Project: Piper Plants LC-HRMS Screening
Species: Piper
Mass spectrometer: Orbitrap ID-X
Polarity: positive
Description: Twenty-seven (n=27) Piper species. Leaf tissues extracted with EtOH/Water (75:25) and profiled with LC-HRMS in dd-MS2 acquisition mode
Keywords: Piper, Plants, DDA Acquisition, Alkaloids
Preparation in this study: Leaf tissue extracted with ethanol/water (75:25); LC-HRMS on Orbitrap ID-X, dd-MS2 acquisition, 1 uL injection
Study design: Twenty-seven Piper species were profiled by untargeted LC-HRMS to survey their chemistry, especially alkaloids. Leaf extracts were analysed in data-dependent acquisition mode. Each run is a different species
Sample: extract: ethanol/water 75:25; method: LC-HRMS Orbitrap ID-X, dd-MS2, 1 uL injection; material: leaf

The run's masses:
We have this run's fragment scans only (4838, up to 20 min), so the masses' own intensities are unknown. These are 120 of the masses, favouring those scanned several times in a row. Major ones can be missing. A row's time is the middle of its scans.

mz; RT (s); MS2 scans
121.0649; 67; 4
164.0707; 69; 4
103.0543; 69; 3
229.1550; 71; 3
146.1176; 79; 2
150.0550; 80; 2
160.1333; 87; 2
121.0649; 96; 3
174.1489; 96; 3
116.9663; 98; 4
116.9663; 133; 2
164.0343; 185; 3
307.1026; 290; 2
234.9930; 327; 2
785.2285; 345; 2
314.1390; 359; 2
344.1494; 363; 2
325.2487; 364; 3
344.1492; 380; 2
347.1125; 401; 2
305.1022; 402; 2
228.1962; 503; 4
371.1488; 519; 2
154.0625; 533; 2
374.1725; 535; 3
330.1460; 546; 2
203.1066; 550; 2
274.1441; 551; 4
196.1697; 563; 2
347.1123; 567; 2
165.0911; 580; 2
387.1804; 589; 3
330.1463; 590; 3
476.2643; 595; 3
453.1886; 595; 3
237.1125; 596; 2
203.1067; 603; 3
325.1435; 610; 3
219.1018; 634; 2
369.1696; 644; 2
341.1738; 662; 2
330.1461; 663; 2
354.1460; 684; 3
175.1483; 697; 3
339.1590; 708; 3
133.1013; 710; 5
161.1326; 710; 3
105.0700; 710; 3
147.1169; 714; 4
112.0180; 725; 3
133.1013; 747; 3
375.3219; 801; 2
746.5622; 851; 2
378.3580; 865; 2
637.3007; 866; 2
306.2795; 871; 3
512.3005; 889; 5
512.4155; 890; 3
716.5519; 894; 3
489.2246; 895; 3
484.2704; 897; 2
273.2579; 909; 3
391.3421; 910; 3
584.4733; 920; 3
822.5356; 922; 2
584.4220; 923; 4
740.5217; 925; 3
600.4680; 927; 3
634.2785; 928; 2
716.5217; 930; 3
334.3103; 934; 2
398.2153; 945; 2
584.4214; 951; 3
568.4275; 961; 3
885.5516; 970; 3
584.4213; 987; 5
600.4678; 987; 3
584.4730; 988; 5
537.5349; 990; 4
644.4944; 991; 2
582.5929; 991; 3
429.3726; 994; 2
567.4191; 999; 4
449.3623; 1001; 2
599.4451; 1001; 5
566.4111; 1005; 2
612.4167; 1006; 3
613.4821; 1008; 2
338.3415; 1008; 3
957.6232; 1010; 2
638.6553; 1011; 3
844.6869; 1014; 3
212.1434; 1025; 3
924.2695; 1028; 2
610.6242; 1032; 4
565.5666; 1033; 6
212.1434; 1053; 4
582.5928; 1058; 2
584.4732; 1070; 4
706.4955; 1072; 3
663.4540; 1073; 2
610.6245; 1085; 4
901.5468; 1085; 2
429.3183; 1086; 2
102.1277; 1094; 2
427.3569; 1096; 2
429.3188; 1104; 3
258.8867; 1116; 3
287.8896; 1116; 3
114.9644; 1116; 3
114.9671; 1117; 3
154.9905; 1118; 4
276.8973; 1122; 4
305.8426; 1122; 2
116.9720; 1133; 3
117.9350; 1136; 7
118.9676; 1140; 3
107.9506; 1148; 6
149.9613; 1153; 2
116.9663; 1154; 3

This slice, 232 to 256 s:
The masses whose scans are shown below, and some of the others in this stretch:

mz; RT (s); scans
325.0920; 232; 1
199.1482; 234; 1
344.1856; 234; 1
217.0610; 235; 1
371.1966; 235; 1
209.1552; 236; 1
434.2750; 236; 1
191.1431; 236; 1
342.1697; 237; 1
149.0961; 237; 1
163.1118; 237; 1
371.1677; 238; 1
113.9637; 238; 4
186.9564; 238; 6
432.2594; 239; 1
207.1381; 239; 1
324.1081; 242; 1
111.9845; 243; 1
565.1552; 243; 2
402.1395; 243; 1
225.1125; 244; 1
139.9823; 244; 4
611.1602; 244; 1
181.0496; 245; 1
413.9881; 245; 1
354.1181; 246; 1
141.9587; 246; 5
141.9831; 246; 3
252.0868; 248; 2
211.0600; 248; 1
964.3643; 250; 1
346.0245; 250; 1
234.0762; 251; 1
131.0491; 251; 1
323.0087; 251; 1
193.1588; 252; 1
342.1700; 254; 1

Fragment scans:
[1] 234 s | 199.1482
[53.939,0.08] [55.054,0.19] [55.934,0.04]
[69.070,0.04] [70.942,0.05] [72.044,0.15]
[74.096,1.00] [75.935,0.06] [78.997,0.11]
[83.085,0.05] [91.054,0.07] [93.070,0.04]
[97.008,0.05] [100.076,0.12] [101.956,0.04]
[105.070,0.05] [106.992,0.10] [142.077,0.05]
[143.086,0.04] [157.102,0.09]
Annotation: Ion formula probably C15H19+. The call may need more than this one scan. Much of the strong signal is not assigned to this ion.

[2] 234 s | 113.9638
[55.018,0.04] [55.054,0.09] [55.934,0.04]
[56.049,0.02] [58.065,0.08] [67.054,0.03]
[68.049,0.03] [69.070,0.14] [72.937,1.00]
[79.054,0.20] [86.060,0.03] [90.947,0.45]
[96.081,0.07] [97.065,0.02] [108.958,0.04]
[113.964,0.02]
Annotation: Probably not a sample metabolite as such: iron adduct ion, FeC2H4NO+. (p = 0.97)

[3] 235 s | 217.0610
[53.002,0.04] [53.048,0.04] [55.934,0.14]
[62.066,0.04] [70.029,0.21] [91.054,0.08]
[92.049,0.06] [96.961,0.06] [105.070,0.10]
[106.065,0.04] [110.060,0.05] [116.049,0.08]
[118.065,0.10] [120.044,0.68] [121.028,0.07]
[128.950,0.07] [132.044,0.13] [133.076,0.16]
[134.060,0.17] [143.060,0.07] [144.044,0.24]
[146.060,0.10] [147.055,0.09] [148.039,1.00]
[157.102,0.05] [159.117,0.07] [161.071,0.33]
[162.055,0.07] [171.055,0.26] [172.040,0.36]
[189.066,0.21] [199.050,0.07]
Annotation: Ion C11H9N2O3+, likely [M+H]+ of C11H8N2O3; structure open. (p = 0.85).
Peak formulas, by exact mass: 199.050 C11H7N2O2+ (H2O lost); 189.066 C10H9N2O2+ (CO lost); 172.040 C10H6NO2+ (CH3NO lost); 171.055 C10H7N2O+ (CH2O2 lost); 162.055 C9H8NO2+ (C2HNO lost); 161.071 C9H9N2O+ (C2O2 lost); 148.039 C8H6NO2+ (C3H3NO lost); 147.055 C8H7N2O+ (C3H2O2 lost); 146.060 C9H8NO+ (C2HNO2 lost); 144.044 C9H6NO+ (C2H3NO2 lost); 143.060 C9H7N2+ (C2H2O3 lost); 134.060 C8H8NO+ (C3HNO2 lost); 133.076 C8H9N2+ (C3O3 lost); 132.044 C8H6NO+ (C3H3NO2 lost); 121.028 C7H5O2+ (C4H4N2O lost); 120.044 C7H6NO+ (C4H3NO2 lost); 118.065 C8H8N+ (C3HNO3 lost); 116.049 C8H6N+ (C3H3NO3 lost); 105.070 C8H9+ (C3N2O3 lost); 92.049 C6H6N+ (C5H3NO3 lost); 91.054 C7H7+ (C4H2N2O3 lost); 70.029 C3H4NO+ (C8H5NO2 lost); 53.002 C3HO+ (C8H8N2O2 lost)

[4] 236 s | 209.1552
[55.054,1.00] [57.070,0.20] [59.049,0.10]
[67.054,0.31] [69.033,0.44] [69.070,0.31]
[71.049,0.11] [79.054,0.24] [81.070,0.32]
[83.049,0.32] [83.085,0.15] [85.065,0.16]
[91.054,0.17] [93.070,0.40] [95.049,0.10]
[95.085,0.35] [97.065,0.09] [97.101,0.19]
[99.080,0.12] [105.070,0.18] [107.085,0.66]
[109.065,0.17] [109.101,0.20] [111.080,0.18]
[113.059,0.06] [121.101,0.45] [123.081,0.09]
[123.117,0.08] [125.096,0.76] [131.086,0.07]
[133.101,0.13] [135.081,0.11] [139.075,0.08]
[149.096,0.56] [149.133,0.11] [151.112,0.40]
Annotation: Mass differences fit C2H4O2 to 149.133. By mass alone: 151.112 C10H15O+, 149.133 C11H17+, 149.096 C10H13O+, 139.075 C8H11O2+, 135.081 C9H11O+, 133.101 C10H13+, 125.096 C8H13O+, 123.117 C9H15+, 123.081 C8H11O+, 121.101 C9H13+, 113.059 C6H9O2+, 111.080 C7H11O+, 109.101 C8H13+, 109.065 C7H9O+, 107.085 C8H11+, 105.070 C8H9+, 99.080 C6H11O+, 97.101 C7H13+, 97.065 C6H9O+, 95.085 C7H11+, 95.049 C6H7O+, 93.070 C7H9+, 91.054 C7H7+, 85.065 C5H9O+, 83.085 C6H11+, 83.049 C5H7O+, 81.070 C6H9+, 79.054 C6H7+, 71.049 C4H7O+, 69.070 C5H9+, 69.033 C4H5O+, 67.054 C5H7+, 59.049 C3H7O+, 57.070 C4H9+, 55.054 C4H7+. Possible markers: 91.054 (benzyl or tropylium). No formula scored well. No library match.

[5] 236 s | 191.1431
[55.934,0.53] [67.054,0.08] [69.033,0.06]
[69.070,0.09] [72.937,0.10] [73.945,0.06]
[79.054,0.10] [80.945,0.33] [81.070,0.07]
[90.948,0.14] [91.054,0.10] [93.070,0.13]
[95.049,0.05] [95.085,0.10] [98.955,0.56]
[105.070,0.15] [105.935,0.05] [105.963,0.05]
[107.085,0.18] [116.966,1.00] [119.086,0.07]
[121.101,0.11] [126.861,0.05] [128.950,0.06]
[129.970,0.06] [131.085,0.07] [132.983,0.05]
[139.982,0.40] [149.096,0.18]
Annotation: Composition C13H19O+; not identified further. Another ion of the same compound would help confirm this. Much of the strong signal is not assigned to this ion.

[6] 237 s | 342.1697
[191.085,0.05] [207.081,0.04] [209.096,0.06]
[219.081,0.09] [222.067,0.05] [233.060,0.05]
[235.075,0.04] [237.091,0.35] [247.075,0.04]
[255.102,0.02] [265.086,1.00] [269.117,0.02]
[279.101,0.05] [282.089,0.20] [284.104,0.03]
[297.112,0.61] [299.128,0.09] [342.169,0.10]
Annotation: Composition C20H24NO4+; not identified further. (p = 1.00). Class: Aporphines.
Peak formulas, by exact mass: 342.169 C20H24NO4+ precursor; 299.128 C18H19O4+ (C2H5N lost); 297.112 C18H17O4+ (C2H7N lost); 282.089 C17H14O4+•; 279.101 C18H15O3+; 265.086 C17H13O3+; 247.075 C17H11O2+; 237.091 C16H13O2+ (C4H11NO2 lost); 209.096 C15H13O+ (C5H11NO3 lost); 207.081 C15H11O+ (C5H13NO3 lost); 191.085 C15H11+ (C5H13NO4 lost)

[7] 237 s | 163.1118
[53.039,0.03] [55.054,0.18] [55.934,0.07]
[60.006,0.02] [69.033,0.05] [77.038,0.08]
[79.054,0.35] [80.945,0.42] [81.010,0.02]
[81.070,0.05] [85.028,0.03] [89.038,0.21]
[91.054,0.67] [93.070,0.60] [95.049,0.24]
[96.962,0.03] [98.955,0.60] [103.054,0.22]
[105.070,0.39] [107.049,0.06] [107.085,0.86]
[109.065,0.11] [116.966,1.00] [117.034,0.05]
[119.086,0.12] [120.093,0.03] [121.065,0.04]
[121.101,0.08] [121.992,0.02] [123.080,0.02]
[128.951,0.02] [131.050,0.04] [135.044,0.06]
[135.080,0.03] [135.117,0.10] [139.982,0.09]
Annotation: Composition C11H15O+; not identified further. (p = 0.99).
Peak formulas, by exact mass: 135.117 C10H15+ (CO lost); 121.101 C9H13+ (C2H2O lost); 119.086 C9H11+ (C2H4O lost); 109.065 C7H9O+ (C4H6 lost); 107.085 C8H11+ (C3H4O lost); 107.049 C7H7O+ (C4H8 lost); 105.070 C8H9+ (C3H6O lost); 103.054 C8H7+ (C3H8O lost); 95.049 C6H7O+ (C5H8 lost); 93.070 C7H9+ (C4H6O lost); 91.054 C7H7+ (C4H8O lost); 89.038 C7H5+ (C4H10O lost); 81.070 C6H9+ (C5H6O lost); 79.054 C6H7+ (C5H8O lost); 77.038 C6H5+ (C5H10O lost); 69.033 C4H5O+ (C7H10 lost); 55.054 C4H7+ (C7H8O lost)

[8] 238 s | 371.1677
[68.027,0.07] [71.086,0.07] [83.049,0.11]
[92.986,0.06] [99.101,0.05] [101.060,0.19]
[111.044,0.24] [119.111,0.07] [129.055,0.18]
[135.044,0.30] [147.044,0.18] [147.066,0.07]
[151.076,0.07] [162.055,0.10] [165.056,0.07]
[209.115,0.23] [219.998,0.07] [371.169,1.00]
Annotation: Ion formula probably C16H28NaO8+. (p = 0.74).
Peak formulas, by exact mass: 371.169 C16H28NaO8+ precursor; 209.115 C10H18NaO3+ (C6H10O5 lost); 151.076 C9H11O2+; 147.066 C6H11O4+; 147.044 C9H7O2+; 135.044 C8H7O2+; 129.055 C6H9O3+; 111.044 C6H7O2+; 101.060 C5H9O2+; 83.049 C5H7O+; 71.086 C5H11+

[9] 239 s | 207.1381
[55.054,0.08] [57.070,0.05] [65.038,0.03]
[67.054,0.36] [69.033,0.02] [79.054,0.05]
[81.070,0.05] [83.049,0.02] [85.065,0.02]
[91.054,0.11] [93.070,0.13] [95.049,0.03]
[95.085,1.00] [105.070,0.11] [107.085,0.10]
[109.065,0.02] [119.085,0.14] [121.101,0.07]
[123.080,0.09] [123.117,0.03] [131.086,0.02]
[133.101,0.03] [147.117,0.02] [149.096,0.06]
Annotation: Composition C13H19O2+; not identified further. A better scan would help confirm this. (p = 0.98).
Peak formulas, by exact mass: 149.096 C10H13O+ (C3H6O lost); 123.080 C8H11O+ (C5H8O lost); 121.101 C9H13+ (C4H6O2 lost); 119.085 C9H11+ (C4H8O2 lost); 107.085 C8H11+ (C5H8O2 lost); 105.070 C8H9+ (C5H10O2 lost); 95.085 C7H11+ (C6H8O2 lost); 93.070 C7H9+ (C6H10O2 lost); 91.054 C7H7+ (C6H12O2 lost); 81.070 C6H9+ (C7H10O2 lost); 79.054 C6H7+ (C7H12O2 lost); 67.054 C5H7+ (C8H12O2 lost); 57.070 C4H9+ (C9H10O2 lost); 55.054 C4H7+ (C9H12O2 lost)

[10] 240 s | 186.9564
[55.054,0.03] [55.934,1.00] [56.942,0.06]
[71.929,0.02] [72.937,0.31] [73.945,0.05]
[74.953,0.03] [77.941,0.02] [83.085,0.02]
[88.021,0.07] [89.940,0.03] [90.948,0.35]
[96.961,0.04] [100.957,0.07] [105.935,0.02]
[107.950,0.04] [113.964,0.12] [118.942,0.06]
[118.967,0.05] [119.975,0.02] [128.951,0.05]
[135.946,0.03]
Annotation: Reads as inorganic or metal-containing ion. (p = 0.80)

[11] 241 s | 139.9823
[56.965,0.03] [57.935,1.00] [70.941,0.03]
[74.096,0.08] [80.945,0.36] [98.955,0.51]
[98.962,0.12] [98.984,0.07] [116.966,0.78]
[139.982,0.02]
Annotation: Reads as inorganic or metal-containing ion. (p = 0.80)

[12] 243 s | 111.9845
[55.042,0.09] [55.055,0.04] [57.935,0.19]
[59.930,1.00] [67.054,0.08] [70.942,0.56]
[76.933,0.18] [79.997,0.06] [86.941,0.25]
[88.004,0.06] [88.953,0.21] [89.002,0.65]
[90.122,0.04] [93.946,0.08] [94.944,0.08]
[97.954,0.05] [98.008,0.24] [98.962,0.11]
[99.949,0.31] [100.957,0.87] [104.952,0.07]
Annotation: Reads as inorganic or metal-containing ion. (p = 0.80)

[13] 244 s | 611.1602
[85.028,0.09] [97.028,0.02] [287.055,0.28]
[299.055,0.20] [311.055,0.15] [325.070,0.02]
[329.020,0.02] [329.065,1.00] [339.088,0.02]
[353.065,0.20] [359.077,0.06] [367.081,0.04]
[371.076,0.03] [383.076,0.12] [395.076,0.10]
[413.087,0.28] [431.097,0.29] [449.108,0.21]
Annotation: Composition C27H31O16+; not identified further. (p = 1.00). Class: Flavonoids.
Peak formulas, by exact mass: 449.108 C21H21O11+ (C6H10O5 lost); 431.097 C21H19O10+ (C6H12O6 lost); 413.087 C21H17O9+ (C6H14O7 lost); 383.076 C20H15O8+; 359.077 C18H15O8+; 353.065 C19H13O7+; 329.065 C17H13O7+; 311.055 C17H11O6+; 299.055 C16H11O6+; 287.055 C15H11O6+; 85.028 C4H5O2+

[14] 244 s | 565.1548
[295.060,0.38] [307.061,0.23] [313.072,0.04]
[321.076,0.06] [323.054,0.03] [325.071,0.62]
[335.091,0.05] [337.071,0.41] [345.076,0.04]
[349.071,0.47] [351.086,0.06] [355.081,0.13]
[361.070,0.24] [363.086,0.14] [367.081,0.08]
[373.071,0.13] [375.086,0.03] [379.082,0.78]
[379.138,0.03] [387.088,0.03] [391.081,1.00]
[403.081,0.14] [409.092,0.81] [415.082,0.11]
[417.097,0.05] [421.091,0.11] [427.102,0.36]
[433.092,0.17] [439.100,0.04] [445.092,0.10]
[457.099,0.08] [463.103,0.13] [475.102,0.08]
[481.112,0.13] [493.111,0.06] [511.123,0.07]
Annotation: Composition C26H29O14+; not identified further. Much of the strong signal is not assigned to this ion.

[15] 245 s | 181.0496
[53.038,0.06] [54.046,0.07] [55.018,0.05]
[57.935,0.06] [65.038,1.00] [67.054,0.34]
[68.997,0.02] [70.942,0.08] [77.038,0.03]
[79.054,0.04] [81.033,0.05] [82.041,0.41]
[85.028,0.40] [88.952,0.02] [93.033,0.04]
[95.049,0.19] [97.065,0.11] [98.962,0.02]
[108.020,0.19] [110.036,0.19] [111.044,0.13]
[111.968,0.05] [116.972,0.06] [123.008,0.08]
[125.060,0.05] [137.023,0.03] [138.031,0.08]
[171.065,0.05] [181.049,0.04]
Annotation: Composition C9H9O4+; not identified further. (p = 1.00). Class: Benzene and substituted derivatives.
Peak formulas, by exact mass: 181.049 C9H9O4+ precursor; 125.060 C7H9O2+ (C2O2 lost); 111.044 C6H7O2+ (C3H2O2 lost); 110.036 C6H6O2+•; 108.020 C6H4O2+•; 97.065 C6H9O+ (C3O3 lost); 95.049 C6H7O+ (C3H2O3 lost); 85.028 C4H5O2+ (C5H4O2 lost); 81.033 C5H5O+ (C4H4O3 lost); 79.054 C6H7+ (C3H2O4 lost); 67.054 C5H7+ (C4H2O4 lost); 65.038 C5H5+ (C4H4O4 lost); 55.018 C3H3O+ (C6H6O3 lost); 53.038 C4H5+ (C5H4O4 lost)

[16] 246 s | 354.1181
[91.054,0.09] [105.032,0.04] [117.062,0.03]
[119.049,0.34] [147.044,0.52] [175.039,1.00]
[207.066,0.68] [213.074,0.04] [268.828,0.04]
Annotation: Composition C16H20NO8+; not identified further. (p = 1.00).
Peak formulas, by exact mass: 207.066 C11H11O4+ (C5H9NO4 lost); 175.039 C10H7O3+ (C6H13NO5 lost); 147.044 C9H7O2+; 119.049 C8H7O+; 91.054 C7H7+

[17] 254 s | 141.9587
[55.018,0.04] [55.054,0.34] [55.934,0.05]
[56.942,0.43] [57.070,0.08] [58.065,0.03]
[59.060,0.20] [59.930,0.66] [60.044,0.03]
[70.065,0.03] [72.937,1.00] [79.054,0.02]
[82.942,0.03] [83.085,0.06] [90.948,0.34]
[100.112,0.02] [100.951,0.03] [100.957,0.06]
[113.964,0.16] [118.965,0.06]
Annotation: Reads as inorganic or metal-containing ion. (p = 0.80)

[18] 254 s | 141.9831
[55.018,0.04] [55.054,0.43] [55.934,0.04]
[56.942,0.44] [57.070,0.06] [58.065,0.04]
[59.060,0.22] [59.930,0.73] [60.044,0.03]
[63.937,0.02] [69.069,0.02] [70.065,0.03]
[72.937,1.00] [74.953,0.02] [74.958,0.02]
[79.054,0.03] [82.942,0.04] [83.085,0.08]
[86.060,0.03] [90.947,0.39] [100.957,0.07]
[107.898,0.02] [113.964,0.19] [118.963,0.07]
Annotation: Reads as inorganic or metal-containing ion. (p = 0.80)

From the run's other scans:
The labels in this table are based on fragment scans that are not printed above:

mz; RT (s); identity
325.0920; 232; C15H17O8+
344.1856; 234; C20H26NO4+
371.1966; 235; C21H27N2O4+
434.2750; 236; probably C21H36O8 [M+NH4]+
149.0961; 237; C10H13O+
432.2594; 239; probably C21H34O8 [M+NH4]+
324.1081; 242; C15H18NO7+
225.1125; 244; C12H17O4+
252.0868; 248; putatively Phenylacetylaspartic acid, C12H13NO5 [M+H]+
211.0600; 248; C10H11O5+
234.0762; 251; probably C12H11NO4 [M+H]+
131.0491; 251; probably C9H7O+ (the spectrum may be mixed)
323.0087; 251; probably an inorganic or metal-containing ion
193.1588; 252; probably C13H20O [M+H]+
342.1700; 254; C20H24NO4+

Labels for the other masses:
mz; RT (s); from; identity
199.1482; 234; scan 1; tentatively C15H19+ (the spectrum may be mixed)
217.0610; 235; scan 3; probably C11H8N2O3 [M+H]+
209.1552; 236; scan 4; unknown
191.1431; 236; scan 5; probably C13H19O+ (the spectrum may be mixed)
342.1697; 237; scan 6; C20H24NO4+
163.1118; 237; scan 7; C11H15O+
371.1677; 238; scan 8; tentatively C16H28NaO8+
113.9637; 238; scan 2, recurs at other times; probably an iron adduct ion (perhaps background, or a peak's tail)
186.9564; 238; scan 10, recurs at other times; probably an inorganic or metal-containing ion (perhaps background, or a peak's tail)
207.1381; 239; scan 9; probably C13H19O2+
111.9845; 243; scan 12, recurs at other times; probably an inorganic or metal-containing ion (perhaps background, or a peak's tail)
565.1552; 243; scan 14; probably C26H29O14+ (the spectrum may be mixed)
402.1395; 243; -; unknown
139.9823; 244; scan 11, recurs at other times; probably an inorganic or metal-containing ion (perhaps background, or a peak's tail)
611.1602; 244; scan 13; C27H31O16+
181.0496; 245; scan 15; C9H9O4+
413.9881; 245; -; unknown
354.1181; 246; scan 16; C16H20NO8+
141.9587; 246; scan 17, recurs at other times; probably an inorganic or metal-containing ion (perhaps background, or a peak's tail)
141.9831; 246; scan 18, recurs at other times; probably an inorganic or metal-containing ion (perhaps background, or a peak's tail)
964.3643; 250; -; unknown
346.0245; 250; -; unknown